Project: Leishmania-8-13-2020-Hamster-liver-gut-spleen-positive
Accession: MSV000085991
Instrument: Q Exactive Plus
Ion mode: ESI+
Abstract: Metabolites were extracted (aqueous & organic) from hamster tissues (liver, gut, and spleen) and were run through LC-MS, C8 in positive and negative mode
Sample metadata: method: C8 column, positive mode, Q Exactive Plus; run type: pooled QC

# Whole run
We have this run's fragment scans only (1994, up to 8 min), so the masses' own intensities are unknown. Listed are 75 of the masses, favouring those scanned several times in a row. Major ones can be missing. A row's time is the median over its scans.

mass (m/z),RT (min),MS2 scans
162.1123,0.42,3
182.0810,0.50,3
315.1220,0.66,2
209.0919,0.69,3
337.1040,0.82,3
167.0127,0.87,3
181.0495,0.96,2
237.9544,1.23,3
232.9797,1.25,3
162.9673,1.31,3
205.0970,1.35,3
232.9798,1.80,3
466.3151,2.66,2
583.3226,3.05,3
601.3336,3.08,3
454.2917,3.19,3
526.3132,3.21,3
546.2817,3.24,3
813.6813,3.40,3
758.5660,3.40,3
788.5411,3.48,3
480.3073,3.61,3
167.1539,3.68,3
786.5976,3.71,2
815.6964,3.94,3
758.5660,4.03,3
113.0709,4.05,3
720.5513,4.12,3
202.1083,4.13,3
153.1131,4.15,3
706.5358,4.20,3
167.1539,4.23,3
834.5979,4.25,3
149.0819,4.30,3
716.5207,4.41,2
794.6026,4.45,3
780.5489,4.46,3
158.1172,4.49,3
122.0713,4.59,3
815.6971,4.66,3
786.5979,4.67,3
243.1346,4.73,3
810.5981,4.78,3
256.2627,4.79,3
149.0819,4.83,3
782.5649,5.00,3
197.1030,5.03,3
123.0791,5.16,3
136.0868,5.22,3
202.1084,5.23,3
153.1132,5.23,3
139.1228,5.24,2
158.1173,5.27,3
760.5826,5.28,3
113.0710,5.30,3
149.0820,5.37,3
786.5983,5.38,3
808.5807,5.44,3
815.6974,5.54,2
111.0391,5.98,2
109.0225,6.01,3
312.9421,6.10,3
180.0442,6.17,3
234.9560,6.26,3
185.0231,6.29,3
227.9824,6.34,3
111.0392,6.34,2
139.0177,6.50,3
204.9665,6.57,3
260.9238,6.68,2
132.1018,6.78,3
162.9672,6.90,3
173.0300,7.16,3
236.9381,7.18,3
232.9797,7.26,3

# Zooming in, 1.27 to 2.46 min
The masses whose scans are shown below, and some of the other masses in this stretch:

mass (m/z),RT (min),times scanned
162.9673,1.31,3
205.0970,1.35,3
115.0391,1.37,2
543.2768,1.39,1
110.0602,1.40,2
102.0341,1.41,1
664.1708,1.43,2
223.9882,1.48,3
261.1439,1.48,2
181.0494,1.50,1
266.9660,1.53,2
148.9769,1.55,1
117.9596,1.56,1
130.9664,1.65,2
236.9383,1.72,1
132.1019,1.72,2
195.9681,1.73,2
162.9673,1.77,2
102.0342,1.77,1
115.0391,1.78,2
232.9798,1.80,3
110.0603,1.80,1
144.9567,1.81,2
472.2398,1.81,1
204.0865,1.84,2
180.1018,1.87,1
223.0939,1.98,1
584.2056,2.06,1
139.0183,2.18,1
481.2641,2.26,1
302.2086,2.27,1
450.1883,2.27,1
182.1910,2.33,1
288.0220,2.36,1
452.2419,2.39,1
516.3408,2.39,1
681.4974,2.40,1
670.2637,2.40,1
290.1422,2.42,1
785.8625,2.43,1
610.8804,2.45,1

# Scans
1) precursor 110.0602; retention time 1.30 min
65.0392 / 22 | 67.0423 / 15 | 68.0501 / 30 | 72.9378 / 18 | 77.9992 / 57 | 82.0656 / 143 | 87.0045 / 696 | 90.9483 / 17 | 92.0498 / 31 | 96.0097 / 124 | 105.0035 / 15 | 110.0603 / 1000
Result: Best ion formula, uncertain: C6H8NO+.

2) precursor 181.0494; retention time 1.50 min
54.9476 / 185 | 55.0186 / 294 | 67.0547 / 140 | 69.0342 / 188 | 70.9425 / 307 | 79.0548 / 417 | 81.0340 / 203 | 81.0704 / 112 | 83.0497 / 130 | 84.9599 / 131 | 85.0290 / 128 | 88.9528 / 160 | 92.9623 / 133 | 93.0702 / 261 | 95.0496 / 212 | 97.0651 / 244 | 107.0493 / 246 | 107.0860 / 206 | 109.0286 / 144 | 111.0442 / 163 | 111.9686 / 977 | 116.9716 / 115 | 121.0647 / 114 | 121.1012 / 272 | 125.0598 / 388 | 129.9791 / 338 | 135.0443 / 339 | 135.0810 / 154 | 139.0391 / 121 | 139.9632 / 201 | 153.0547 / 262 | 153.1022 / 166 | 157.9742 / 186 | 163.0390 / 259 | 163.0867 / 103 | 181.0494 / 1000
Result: Composition C9H9O4+; not identified further. (p = 1.00).
Peaks:
  181.0494 C9H9O4+ precursor
  163.0390 C9H7O3+
  153.0547 C8H9O3+
  139.0391 C7H7O3+
  135.0443 C8H7O2+
  125.0598 C7H9O2+
  111.0442 C6H7O2+
  109.0286 C6H5O2+
  107.0493 C7H7O+
  97.0651 C6H9O+
  95.0496 C6H7O+
  93.0702 C7H9+
  85.0290 C4H5O2+
  83.0497 C5H7O+
  81.0704 C6H9+
  81.0340 C5H5O+
  79.0548 C6H7+
  69.0342 C4H5O+
  67.0547 C5H7+
  55.0186 C3H3O+

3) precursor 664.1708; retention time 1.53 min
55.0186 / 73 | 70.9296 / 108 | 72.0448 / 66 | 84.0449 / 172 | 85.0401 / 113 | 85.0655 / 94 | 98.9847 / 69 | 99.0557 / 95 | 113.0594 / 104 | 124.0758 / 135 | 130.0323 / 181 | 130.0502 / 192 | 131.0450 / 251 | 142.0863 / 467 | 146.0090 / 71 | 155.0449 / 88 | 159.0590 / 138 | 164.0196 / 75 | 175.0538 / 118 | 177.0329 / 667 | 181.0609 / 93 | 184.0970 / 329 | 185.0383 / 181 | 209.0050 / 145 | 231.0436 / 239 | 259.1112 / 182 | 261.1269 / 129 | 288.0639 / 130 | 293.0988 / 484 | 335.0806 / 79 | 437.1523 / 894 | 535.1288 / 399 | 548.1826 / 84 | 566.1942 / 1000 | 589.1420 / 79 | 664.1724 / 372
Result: Low-mass fragments fit 155.0449 C6H7N2O3+, 130.0502 C5H8NO3+, 99.0557 C4H7N2O+, 85.0655 C5H9O+, 85.0401 C3H5N2O+, 84.0449 C4H6NO+, 72.0448 C3H6NO+, 55.0186 C3H3O+.

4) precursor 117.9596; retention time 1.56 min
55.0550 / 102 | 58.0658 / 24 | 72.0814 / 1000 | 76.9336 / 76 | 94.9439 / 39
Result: Unknown.

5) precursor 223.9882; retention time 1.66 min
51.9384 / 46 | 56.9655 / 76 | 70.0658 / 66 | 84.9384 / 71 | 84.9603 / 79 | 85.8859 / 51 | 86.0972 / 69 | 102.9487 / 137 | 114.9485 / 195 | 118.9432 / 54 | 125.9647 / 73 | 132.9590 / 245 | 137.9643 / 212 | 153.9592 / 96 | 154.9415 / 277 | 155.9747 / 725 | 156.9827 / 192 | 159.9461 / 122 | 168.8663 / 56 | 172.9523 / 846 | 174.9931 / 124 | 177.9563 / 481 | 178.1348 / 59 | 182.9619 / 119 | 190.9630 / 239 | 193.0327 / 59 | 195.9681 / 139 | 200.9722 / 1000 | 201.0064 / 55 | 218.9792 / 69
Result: Likely inorganic or metal-containing ion. (p = 0.80)

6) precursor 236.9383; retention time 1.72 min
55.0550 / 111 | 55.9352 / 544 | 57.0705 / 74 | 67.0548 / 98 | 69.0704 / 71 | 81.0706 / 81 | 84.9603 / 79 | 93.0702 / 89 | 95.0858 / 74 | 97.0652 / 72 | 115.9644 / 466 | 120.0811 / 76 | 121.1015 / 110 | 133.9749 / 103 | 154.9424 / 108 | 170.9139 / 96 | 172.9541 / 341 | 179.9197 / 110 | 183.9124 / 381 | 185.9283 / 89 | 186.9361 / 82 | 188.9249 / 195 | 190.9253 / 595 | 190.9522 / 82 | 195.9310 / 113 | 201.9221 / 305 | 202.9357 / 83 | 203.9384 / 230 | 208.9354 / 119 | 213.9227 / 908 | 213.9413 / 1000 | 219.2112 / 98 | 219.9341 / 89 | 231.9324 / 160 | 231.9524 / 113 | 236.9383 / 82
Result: Likely inorganic or metal-containing ion. (p = 0.80)

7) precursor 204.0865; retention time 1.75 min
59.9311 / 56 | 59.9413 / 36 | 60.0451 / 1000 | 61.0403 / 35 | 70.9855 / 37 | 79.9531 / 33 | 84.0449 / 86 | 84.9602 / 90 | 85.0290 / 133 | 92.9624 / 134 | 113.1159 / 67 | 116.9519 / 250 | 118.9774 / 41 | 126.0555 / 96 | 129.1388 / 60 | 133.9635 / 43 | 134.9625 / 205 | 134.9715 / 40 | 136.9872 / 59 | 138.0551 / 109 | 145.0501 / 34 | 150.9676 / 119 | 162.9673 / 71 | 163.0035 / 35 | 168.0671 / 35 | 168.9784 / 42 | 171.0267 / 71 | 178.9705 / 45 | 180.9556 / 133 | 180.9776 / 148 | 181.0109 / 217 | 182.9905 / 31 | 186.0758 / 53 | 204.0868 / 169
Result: Composition C8H14NO5+; not identified further. A better scan would help confirm this. (p = 0.95).
Peaks:
  204.0868 C8H14NO5+ precursor
  186.0758 C8H12NO4+
  138.0551 C7H8NO2+
  126.0555 C6H8NO2+
  85.0290 C4H5O2+
  84.0449 C4H6NO+
  60.0451 C2H6NO+

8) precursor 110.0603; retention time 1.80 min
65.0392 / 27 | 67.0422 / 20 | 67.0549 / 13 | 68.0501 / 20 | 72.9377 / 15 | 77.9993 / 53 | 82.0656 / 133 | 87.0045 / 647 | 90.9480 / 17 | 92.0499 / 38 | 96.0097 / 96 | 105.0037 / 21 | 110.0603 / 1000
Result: Best ion formula, uncertain: C6H8NO+.

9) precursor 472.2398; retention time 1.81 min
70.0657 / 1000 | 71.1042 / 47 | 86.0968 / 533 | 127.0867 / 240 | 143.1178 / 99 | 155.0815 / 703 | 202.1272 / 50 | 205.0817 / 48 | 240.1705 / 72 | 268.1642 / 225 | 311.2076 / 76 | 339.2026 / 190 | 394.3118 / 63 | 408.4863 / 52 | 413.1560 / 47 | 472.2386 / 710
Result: Low-mass fragments fit 86.0968 C5H12N+, 70.0657 C4H8N+.

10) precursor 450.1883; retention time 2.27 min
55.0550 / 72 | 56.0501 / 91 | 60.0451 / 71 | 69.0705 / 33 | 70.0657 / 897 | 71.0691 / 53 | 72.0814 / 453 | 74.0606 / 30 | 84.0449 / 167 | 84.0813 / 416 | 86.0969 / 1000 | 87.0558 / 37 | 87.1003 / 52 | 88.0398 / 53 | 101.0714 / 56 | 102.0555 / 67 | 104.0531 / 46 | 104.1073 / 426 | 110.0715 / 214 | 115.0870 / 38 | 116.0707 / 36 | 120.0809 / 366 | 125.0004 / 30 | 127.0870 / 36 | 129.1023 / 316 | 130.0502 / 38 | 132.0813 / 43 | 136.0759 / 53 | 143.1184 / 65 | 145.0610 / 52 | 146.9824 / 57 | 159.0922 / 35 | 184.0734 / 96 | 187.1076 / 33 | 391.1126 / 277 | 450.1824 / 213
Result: Low-mass fragments fit 145.0610 C5H9N2O3+, 143.1184 C7H15N2O+, 120.0809 C8H10N+, 110.0715 C5H8N3+, 104.1073 C5H14NO+, 102.0555 C4H8NO2+, 101.0714 C4H9N2O+, 88.0398 C3H6NO2+, 86.0969 C5H12N+, 84.0813 C5H10N+, 84.0449 C4H6NO+, 72.0814 C4H10N+, 70.0657 C4H8N+, 60.0451 C2H6NO+, 56.0501 C3H6N+, 55.0550 C4H7+.

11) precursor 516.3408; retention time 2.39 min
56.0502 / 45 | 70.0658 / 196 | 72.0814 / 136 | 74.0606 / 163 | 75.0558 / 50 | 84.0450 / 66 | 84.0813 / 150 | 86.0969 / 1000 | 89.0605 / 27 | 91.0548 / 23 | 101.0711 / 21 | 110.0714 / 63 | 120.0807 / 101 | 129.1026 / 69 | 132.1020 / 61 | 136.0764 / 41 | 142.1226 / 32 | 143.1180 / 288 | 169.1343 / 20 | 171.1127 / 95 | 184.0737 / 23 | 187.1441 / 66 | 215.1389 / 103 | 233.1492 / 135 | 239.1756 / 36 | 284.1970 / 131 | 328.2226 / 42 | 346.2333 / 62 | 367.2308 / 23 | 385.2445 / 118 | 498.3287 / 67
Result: Low-mass fragments fit 129.1026 C6H13N2O+, 120.0807 C8H10N+, 110.0714 C5H8N3+, 86.0969 C5H12N+, 84.0813 C5H10N+, 84.0450 C4H6NO+, 75.0558 C2H7N2O+, 74.0606 C3H8NO+, 72.0814 C4H10N+, 70.0658 C4H8N+. Candidate ion formulas, none certain: C29H46N3O5+ 0.38.

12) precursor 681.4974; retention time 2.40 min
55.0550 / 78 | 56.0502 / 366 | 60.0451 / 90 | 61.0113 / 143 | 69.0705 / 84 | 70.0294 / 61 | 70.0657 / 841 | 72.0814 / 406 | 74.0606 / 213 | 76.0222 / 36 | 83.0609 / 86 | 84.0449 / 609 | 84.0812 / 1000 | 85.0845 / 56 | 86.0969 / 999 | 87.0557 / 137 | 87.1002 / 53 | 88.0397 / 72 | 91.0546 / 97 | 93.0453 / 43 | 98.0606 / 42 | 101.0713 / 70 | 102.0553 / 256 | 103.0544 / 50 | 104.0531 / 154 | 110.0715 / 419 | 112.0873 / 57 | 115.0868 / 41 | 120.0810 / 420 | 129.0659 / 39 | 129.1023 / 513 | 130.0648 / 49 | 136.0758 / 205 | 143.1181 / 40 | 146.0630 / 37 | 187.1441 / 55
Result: Low-mass fragments fit 120.0810 C8H10N+, 112.0873 C5H10N3+, 110.0715 C5H8N3+, 102.0553 C4H8NO2+, 101.0713 C4H9N2O+, 91.0546 C7H7+, 88.0397 C3H6NO2+, 87.0557 C3H7N2O+, 86.0969 C5H12N+, 84.0812 C5H10N+, 84.0449 C4H6NO+, 83.0609 C4H7N2+, 74.0606 C3H8NO+, 72.0814 C4H10N+, 70.0657 C4H8N+, 70.0294 C3H4NO+, 69.0705 C5H9+, 60.0451 C2H6NO+, 56.0502 C3H6N+, 55.0550 C4H7+. Candidate ion formulas, none certain: C45H65N2O3+ 0.13.

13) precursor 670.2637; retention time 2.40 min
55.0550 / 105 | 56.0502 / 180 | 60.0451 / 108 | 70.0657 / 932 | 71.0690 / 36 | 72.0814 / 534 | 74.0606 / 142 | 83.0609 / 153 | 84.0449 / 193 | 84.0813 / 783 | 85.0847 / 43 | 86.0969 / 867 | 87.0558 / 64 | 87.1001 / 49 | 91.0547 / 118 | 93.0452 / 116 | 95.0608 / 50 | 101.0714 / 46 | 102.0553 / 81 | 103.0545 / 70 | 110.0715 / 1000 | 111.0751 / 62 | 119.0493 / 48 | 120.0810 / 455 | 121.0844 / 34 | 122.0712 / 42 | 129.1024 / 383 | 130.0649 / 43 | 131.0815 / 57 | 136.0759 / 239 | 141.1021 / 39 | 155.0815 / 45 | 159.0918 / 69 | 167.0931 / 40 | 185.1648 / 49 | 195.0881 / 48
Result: Low-mass fragments fit 159.0918 C10H11N2+, 131.0815 C5H11N2O2+, 120.0810 C8H10N+, 110.0715 C5H8N3+, 103.0545 C8H7+, 102.0553 C4H8NO2+, 93.0452 C5H5N2+, 91.0547 C7H7+, 87.0558 C3H7N2O+, 86.0969 C5H12N+, 84.0813 C5H10N+, 84.0449 C4H6NO+, 83.0609 C4H7N2+, 74.0606 C3H8NO+, 72.0814 C4H10N+, 70.0657 C4H8N+, 60.0451 C2H6NO+, 56.0502 C3H6N+, 55.0550 C4H7+. Candidate ion formulas, none certain: C26H44N3O17+ 0.36.

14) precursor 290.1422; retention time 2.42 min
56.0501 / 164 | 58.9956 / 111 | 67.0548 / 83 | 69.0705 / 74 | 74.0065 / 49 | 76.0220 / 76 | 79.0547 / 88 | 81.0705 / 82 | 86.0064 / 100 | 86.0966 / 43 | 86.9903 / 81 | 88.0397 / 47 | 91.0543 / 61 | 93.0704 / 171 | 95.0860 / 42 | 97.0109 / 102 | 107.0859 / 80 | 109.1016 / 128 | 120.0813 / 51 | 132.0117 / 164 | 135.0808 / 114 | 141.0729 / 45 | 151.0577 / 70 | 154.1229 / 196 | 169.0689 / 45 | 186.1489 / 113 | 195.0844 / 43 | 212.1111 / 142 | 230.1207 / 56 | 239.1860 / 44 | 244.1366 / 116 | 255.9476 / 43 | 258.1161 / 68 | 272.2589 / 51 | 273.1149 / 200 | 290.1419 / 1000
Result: Likely formula C13H23NO4S ([M+H]+, ion C13H24NO4S+). (p = 0.97).
Candidates for C13H23NO4S [M+H]+, with the chance of each:
  COC(=O)CCCCCCCC1NC(C(=O)O)CS1 (in silico), p=0.19
  other, p=0.81
Peaks:
  290.1419 C13H24NO4S+ precursor
  258.1161 C12H20NO3S+
  244.1366 C12H22NO2S+
  230.1207 C11H20NO2S+
  212.1111 C11H18NOS+
  195.0844 C11H15OS+
  186.1489 C10H20NO2+
  169.0689 C9H13OS+
  154.1229 C9H16NO+
  151.0577 C9H11S+
  141.0729 C8H13S+
  135.0808 C9H11O+
  132.0117 C4H6NO2S+
  120.0813 C8H10N+
  109.1016 C8H13+
  107.0859 C8H11+
  97.0109 C5H5S+
  95.0860 C7H11+
  93.0704 C7H9+
  91.0543 C7H7+
  88.0397 C3H6NO2+
  86.9903 C3H3OS+
  86.0966 C5H12N+
  86.0064 C3H4NS+
  81.0705 C6H9+
  79.0547 C6H7+
  76.0220 C2H6NS+
  74.0065 C2H4NS+
  69.0705 C5H9+
  67.0548 C5H7+
  58.9956 C2H3S+
  56.0501 C3H6N+

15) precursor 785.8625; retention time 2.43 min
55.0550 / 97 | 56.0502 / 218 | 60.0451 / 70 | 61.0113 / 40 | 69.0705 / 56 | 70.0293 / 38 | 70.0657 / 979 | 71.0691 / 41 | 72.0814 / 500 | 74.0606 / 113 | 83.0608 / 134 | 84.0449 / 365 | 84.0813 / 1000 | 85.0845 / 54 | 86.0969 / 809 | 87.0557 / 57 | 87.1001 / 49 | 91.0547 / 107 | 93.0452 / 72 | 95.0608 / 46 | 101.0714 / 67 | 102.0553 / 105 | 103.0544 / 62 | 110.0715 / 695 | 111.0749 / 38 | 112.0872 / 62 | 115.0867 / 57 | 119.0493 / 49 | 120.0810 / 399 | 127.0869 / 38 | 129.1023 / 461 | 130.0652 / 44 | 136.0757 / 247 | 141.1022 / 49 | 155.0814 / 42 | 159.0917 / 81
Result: Low-mass fragments fit 159.0917 C10H11N2+, 120.0810 C8H10N+, 115.0867 C5H11N2O+, 112.0872 C5H10N3+, 110.0715 C5H8N3+, 103.0544 C8H7+, 102.0553 C4H8NO2+, 101.0714 C4H9N2O+, 93.0452 C5H5N2+, 91.0547 C7H7+, 87.0557 C3H7N2O+, 86.0969 C5H12N+, 84.0813 C5H10N+, 84.0449 C4H6NO+, 83.0608 C4H7N2+, 74.0606 C3H8NO+, 72.0814 C4H10N+, 70.0657 C4H8N+, 69.0705 C5H9+, 60.0451 C2H6NO+, 56.0502 C3H6N+, 55.0550 C4H7+.

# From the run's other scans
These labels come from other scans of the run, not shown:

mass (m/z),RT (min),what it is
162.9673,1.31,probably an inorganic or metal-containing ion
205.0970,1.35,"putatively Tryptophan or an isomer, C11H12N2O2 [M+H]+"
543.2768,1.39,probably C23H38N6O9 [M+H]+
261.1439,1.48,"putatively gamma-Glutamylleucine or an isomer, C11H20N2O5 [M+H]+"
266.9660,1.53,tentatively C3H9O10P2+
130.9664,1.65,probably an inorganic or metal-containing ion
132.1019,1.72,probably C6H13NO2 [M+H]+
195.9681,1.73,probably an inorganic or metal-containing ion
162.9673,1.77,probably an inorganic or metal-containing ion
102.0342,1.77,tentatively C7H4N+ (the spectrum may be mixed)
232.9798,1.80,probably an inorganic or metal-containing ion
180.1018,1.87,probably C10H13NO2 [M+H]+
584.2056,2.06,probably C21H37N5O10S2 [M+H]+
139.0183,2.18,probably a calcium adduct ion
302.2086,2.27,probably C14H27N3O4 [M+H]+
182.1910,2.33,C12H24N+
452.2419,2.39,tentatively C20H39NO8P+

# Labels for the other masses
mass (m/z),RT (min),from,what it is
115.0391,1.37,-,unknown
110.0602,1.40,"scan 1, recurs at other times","tentatively C6H8NO+ (perhaps background, or a peak's tail)"
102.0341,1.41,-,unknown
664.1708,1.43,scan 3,unknown
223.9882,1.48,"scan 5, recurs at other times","probably an inorganic or metal-containing ion (perhaps background, or a peak's tail)"
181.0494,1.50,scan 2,C9H9O4+
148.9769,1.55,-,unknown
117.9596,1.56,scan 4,unknown
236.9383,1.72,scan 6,probably an inorganic or metal-containing ion
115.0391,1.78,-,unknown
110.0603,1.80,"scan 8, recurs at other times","tentatively C6H8NO+ (perhaps background, or a peak's tail)"
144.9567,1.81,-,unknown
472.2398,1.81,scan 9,unknown
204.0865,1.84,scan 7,probably C8H14NO5+
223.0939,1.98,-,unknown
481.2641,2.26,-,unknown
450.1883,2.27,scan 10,unknown
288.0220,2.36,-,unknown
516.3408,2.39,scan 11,unknown
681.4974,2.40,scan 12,unknown
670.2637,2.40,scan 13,unknown
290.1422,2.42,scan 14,probably C13H23NO4S [M+H]+
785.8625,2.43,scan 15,unknown
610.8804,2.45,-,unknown